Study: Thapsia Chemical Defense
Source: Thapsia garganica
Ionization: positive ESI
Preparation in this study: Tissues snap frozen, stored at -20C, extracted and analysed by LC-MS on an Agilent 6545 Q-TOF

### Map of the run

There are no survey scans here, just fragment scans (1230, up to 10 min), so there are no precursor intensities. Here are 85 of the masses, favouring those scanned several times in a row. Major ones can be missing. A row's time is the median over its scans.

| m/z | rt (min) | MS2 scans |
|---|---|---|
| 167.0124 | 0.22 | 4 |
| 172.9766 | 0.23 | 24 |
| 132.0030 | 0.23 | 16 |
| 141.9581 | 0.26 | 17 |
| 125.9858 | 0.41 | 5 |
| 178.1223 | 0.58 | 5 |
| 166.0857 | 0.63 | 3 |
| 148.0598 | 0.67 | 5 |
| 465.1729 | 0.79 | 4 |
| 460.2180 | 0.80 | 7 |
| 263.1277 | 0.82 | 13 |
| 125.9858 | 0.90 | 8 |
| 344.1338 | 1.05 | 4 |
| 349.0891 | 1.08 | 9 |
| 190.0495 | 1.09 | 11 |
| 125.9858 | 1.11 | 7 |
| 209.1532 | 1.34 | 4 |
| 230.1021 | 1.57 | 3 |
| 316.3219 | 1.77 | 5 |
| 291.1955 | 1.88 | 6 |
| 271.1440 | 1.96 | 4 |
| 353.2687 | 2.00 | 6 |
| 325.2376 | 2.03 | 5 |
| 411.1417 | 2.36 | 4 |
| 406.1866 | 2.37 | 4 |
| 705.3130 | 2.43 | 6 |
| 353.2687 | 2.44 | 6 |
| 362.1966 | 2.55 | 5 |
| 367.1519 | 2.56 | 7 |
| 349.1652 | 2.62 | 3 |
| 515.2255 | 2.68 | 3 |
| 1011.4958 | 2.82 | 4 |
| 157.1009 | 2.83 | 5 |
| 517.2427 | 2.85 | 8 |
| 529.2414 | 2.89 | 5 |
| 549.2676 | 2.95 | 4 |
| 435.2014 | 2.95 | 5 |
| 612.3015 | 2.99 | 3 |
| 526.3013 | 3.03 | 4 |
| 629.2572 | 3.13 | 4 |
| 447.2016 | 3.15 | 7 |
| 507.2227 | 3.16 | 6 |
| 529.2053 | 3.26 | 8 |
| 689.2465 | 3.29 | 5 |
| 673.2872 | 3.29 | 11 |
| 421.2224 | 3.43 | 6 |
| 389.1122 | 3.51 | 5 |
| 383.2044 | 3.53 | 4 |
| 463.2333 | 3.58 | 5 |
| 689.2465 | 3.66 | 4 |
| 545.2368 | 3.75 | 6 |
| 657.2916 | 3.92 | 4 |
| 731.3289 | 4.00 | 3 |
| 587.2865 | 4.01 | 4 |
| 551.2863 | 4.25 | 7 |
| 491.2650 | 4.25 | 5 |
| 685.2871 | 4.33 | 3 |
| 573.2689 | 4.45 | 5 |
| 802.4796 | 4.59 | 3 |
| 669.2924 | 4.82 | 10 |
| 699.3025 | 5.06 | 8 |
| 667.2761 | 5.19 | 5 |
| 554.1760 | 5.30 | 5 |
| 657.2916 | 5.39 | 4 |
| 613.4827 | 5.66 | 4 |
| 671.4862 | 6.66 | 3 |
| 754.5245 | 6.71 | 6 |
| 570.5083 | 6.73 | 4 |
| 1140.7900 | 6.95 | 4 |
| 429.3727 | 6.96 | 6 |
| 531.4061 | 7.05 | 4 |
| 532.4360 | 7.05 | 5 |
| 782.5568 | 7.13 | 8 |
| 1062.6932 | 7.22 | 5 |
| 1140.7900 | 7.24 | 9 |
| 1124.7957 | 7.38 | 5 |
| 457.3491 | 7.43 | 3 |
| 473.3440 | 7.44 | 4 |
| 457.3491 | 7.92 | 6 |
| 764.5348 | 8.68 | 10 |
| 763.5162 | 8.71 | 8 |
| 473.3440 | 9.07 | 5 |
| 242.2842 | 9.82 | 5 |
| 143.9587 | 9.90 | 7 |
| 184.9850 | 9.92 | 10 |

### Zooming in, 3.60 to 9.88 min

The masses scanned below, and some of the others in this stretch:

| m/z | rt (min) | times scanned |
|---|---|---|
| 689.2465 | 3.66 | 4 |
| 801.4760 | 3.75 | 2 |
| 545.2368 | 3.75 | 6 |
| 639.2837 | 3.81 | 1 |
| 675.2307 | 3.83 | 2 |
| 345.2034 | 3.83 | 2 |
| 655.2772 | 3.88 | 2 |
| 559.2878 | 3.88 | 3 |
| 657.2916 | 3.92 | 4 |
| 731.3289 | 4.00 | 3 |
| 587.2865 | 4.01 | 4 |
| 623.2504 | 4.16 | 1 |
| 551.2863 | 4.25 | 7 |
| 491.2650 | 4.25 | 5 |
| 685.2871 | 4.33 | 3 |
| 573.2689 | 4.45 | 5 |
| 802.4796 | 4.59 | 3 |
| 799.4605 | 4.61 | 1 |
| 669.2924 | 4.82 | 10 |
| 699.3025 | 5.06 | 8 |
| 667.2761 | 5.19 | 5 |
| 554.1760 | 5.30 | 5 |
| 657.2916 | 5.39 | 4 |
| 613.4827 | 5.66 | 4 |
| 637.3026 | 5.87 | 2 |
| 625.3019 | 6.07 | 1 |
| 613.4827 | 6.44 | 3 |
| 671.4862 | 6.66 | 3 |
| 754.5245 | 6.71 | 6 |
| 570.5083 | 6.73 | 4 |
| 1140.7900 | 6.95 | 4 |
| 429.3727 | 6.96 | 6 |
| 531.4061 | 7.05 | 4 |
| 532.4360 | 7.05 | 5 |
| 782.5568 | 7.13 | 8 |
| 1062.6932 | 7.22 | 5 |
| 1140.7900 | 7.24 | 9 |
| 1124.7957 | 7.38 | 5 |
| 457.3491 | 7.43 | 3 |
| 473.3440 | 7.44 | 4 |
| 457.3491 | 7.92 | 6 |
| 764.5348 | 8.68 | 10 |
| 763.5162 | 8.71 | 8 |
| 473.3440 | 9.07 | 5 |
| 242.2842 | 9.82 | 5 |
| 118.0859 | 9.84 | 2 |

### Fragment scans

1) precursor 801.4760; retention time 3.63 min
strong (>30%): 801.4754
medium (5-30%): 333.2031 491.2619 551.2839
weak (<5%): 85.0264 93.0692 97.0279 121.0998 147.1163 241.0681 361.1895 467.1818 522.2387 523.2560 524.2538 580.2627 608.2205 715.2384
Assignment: By mass alone: 147.1163 C11H15+, 93.0692 C7H9+.

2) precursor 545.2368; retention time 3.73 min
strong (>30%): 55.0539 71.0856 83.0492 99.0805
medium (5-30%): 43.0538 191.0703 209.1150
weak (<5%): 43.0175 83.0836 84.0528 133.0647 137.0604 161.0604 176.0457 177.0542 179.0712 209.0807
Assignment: [M+Na]+ of C27H38O10; best candidate, uncertain: Neohelmanthicin C, CC=C(C)C(=O)OC(c1cc(OC)c2c(c1)OCO2)C(C)OC(=O)C(C)(O)C(C)OC(=O)CCCCC. Estimated probability 0.58.
Chance of each structure for C27H38O10 [M+Na]+:
  Neohelmanthicin C, CC=C(C)C(=O)OC(c1cc(OC)c2c(c1)OCO2)C(C)OC(=O)C(C)(O)C(C)OC(=O)CCCCC, p=0.58
  not listed, p=0.42
Peak formulas, by exact mass:
  43.0538 C3H7+
  55.0539 C4H7+
  71.0856 C5H11+
  83.0492 C5H7O+
  99.0805 C6H11O+
  133.0647 C9H9O+
  191.0703 C11H11O3+
  209.0807 C11H13O4+
  209.1150 C10H18NaO3+

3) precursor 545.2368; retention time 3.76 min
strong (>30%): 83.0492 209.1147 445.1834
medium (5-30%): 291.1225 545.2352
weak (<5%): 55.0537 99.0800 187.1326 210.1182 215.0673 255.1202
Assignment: [M+Na]+ of C27H38O10, probably Neohelmanthicin C, CC=C(C)C(=O)OC(c1cc(OC)c2c(c1)OCO2)C(C)OC(=O)C(C)(O)C(C)OC(=O)CCCCC. Estimated probability 0.73.
Chance of each structure for C27H38O10 [M+Na]+:
  Neohelmanthicin C, CC=C(C)C(=O)OC(c1cc(OC)c2c(c1)OCO2)C(C)OC(=O)C(C)(O)C(C)OC(=O)CCCCC, p=0.73
  not listed, p=0.27
Peak formulas, by exact mass:
  83.0492 C5H7O+
  187.1326 C10H19O3+
  209.1147 C10H18NaO3+
  291.1225 C16H19O5+
  545.2352 C27H38NaO10+ (precursor)

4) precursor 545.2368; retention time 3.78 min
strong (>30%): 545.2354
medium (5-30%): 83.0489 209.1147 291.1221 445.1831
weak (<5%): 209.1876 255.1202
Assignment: [M+Na]+ of C27H38O10, probably Neohelmanthicin C, CC=C(C)C(=O)OC(c1cc(OC)c2c(c1)OCO2)C(C)OC(=O)C(C)(O)C(C)OC(=O)CCCCC. Estimated probability 0.73. Likely class: Benzodioxoles.
Chance of each structure for C27H38O10 [M+Na]+:
  Neohelmanthicin C, CC=C(C)C(=O)OC(c1cc(OC)c2c(c1)OCO2)C(C)OC(=O)C(C)(O)C(C)OC(=O)CCCCC, p=0.73
  not listed, p=0.27
Peak formulas, by exact mass:
  83.0489 C5H7O+
  209.1147 C10H18NaO3+
  291.1221 C16H19O5+
  545.2354 C27H38NaO10+ (precursor)

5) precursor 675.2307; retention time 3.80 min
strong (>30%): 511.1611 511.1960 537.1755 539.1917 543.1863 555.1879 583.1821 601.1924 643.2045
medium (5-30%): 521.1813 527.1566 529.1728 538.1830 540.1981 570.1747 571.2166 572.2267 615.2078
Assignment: Precursor loses CH4O to 643.2045, C2H4O2 to 615.2078, C5H8O4 to 543.1863, C6H10O4 to 529.1728. Ranked ion formulas (unconfirmed): C33H39O15+, score 0.26.

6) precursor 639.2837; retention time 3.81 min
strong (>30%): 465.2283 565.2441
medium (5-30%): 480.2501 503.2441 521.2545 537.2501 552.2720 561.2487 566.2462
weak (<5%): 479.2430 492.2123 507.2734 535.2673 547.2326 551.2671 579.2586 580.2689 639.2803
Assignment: Ion formula probably C36H39N4O7+. Estimated probability 0.61.
Peak formulas, by exact mass:
  537.2501 C32H33N4O4+ (C4H6O3 lost)
  547.2326 C33H31N4O4+ (C3H8O3 lost)
  561.2487 C34H33N4O4+ (C2H6O3 lost)
  565.2441 C33H33N4O5+ (C3H6O2 lost)
  639.2803 C36H39N4O7+ (precursor)

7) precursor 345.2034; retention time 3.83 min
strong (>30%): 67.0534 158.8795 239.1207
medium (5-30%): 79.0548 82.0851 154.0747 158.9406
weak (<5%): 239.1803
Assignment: Ion formula probably C19H30NaO4+. This scan alone may not settle the call. Some main peaks are unassigned, so the spectrum may be mixed.

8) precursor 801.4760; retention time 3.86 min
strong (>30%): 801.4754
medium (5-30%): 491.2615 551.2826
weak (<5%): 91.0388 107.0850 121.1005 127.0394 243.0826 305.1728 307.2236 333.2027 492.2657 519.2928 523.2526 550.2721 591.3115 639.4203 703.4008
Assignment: By mass alone: 121.1005 C9H13+, 91.0388 C3H7O3+.

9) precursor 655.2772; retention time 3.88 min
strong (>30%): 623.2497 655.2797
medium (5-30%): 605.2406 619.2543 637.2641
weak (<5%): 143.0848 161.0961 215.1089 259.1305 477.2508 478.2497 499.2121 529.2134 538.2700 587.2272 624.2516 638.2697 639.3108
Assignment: Ion formula probably C36H39N4O8+. Estimated probability 0.68.
Peak formulas, by exact mass:
  538.2700 C33H36N3O4+ (C3H3NO4 lost)
  605.2406 C35H33N4O6+
  619.2543 C36H35N4O6+ (2 H2O lost)
  623.2497 C35H35N4O7+ (CH4O lost)
  637.2641 C36H37N4O7+ (H2O lost)
  655.2797 C36H39N4O8+ (precursor)

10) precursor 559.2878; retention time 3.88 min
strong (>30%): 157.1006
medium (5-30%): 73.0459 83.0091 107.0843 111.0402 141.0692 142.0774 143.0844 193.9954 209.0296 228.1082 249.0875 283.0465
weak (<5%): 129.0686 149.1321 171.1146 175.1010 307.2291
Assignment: By mass alone: 157.1006 C12H13+, 141.0692 C11H9+.

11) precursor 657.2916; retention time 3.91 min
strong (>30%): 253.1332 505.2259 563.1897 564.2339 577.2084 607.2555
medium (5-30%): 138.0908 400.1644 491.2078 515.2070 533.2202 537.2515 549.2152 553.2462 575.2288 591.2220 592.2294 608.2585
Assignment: Likely formula C36H40N4O8 ([M+H]+, ion C36H41N4O8+). Estimated probability 0.95.
Peak formulas, by exact mass:
  138.0908 C8H12NO+
  253.1332 C16H17N2O+
  400.1644 C24H22N3O3+
  505.2259 C24H33N4O8+ (C12H8 lost)
  515.2070 C31H31O7+ (C5H10N4O lost)
  533.2202 C34H31NO5+•
  537.2515 C32H33N4O4+ (C4H8O4 lost)
  549.2152 C34H31NO6+•
  553.2462 C32H33N4O5+ (C4H8O3 lost)
  563.1897 C34H29NO7+•
  575.2288 C34H31N4O5+
  577.2084 C33H29N4O6+
  591.2220 C34H31N4O6+
  607.2555 C35H35N4O6+

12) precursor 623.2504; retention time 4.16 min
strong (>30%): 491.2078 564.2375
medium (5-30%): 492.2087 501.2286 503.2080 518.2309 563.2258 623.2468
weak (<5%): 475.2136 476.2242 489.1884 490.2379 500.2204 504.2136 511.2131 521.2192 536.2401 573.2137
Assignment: Precursor loses C5H8O4 to 491.2078. Ranked ion formulas (unconfirmed): C35H35N4O7+, score 0.15.

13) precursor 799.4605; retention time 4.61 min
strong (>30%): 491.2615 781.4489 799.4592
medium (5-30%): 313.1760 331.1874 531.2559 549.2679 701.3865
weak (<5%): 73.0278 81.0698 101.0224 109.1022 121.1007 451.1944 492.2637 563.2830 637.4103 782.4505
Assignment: Likely formula C43H68O12 ([M+Na]+, ion C43H68NaO12+). Estimated probability 0.91.
Peak formulas, by exact mass:
  73.0278 C3H5O2+
  81.0698 C6H9+
  101.0224 C4H5O3+
  313.1760 C18H26NaO3+
  781.4489 C43H66NaO11+ (H2O lost)
  799.4592 C43H68NaO12+ (precursor)

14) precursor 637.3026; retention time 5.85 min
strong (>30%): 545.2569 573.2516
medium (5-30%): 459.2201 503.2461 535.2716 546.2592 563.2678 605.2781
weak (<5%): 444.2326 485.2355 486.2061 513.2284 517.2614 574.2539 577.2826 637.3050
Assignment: Likely formula C37H40N4O6 ([M+H]+, ion C37H41N4O6+). Estimated probability 0.97.
Chance of each structure for C37H40N4O6 [M+H]+:
  C=Cc1c(C)c2cc3nc(c(CC(=O)OC)c4nc(cc5[nH]c(cc1[nH]2)c(C)c5CC)C(C)=C4C(=O)OC)C(=CCC(=O)OC)C3C, p=0.26
  C=Cc1c(C)c2cc3nc(c(CCC(=O)OC)c4nc(cc5[nH]c(cc1[nH]2)c(C)c5CC)C(C)=C4C(=O)OC)C(CCC(=O)O)=C3C, p=0.03
  not listed, p=0.71
Peak formulas, by exact mass:
  459.2201 C23H31N4O6+ (C14H10 lost)
  503.2461 C32H31N4O2+ (C5H10O4 lost)
  535.2716 C33H35N4O3+ (C4H6O3 lost)
  545.2569 C34H33N4O3+ (C3H8O3 lost)
  563.2678 C36H37NO5+•
  573.2516 C35H33N4O4+
  605.2781 C36H37N4O5+ (CH4O lost)
  637.3050 C37H41N4O6+ (precursor)

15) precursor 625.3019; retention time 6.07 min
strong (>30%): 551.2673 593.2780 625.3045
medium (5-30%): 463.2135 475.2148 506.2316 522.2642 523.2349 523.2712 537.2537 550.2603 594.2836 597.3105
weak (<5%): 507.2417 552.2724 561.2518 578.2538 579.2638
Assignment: Likely formula C36H40N4O6 ([M+H]+, ion C36H41N4O6+). Estimated probability 0.97.
Chance of each structure for C36H40N4O6 [M+H]+:
  CCC1c2cc3[nH]c4c(c3C)C(=O)C(C(=O)OC)c4c3nc(cc4[nH]c(cc(n2)C1C)c(C(C)=O)c4C)C(C)C3CCC(=O)OC, p=0.08
  COC(=O)CCC1=C(C)c2cc3[nH]c(cc3C)cc3[nH]c(cc4nc(cc1n2)C(CCC(=O)OC)=C4C)c(CCC(=O)OC)c3C, p=0.04
  not listed, p=0.88
Peak formulas, by exact mass:
  506.2316 C33H32NO4+ (C3H9N3O2 lost)
  522.2642 C34H36NO4+ (C2H5N3O2 lost)
  523.2349 C31H31N4O4+ (C5H10O2 lost)
  523.2712 C32H35N4O3+ (C4H6O3 lost)
  550.2603 C35H36NO5+ (CH5N3O lost)
  551.2673 C33H35N4O4+ (C3H6O2 lost)
  561.2518 C34H33N4O4+
  593.2780 C35H37N4O5+ (CH4O lost)
  625.3045 C36H41N4O6+ (precursor)

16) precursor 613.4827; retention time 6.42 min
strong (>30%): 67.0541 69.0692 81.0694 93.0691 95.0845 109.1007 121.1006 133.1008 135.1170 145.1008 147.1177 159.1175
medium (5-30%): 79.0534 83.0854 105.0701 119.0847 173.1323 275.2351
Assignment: Ion formula probably C39H65O5+.
Peak formulas, by exact mass:
  67.0541 C5H7+
  69.0692 C5H9+
  79.0534 C6H7+
  81.0694 C6H9+
  83.0854 C6H11+
  93.0691 C7H9+
  95.0845 C7H11+
  105.0701 C8H9+
  109.1007 C8H13+
  119.0847 C9H11+
  121.1006 C9H13+
  133.1008 C10H13+
  135.1170 C10H15+
  145.1008 C11H13+
  159.1175 C12H15+
  173.1323 C13H17+
  275.2351 C19H31O+

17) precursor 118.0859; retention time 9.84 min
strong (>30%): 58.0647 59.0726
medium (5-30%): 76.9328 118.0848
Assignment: The ion is C5H12NO2+. Estimated probability 1.00.
Peak formulas, by exact mass:
  58.0647 C3H8N+ (C2H4O2 lost)
  118.0848 C5H12NO2+ (precursor)

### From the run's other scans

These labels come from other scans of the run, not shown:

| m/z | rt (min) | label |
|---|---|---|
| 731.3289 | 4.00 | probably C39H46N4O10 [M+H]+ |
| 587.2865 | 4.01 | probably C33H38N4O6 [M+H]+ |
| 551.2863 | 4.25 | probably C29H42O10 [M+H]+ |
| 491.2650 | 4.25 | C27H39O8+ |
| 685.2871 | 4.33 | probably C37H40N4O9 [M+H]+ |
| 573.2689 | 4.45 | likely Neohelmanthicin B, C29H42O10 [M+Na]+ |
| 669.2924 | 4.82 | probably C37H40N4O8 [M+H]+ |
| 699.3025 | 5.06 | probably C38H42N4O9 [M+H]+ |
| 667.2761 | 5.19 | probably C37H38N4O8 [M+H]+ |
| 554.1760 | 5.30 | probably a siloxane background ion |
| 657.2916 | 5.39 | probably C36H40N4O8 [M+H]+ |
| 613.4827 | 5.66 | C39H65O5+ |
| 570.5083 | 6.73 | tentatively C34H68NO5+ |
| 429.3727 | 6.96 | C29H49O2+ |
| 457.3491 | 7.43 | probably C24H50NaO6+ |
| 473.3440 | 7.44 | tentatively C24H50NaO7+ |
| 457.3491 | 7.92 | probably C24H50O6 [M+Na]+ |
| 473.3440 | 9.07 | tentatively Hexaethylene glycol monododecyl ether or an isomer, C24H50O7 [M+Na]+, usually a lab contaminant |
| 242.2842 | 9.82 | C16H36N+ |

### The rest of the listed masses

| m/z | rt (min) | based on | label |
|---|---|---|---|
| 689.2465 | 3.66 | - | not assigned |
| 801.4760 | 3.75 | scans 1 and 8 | not assigned |
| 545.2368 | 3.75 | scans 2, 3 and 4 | likely Neohelmanthicin C, C27H38O10 [M+Na]+ |
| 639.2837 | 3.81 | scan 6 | tentatively C36H39N4O7+ |
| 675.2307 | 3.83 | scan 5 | not assigned |
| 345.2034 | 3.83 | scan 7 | tentatively C19H30NaO4+ (the spectrum may be mixed) |
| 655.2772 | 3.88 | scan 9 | tentatively C36H39N4O8+ |
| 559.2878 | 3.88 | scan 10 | not assigned |
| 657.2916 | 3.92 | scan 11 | probably C36H40N4O8 [M+H]+ |
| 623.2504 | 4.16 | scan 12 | not assigned |
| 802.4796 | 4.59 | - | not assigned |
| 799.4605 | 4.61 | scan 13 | probably C43H68O12 [M+Na]+ |
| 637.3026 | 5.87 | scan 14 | probably C37H40N4O6 [M+H]+ |
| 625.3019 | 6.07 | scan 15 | probably C36H40N4O6 [M+H]+ |
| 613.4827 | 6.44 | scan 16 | tentatively C39H65O5+ |
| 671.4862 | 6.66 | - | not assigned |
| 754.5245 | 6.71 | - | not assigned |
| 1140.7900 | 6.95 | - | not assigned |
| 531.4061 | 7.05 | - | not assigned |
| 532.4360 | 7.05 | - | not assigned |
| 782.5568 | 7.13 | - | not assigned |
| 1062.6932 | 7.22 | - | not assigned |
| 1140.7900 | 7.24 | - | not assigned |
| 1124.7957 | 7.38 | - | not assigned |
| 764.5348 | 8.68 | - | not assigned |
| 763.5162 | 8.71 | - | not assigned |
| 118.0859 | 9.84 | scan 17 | C5H12NO2+ |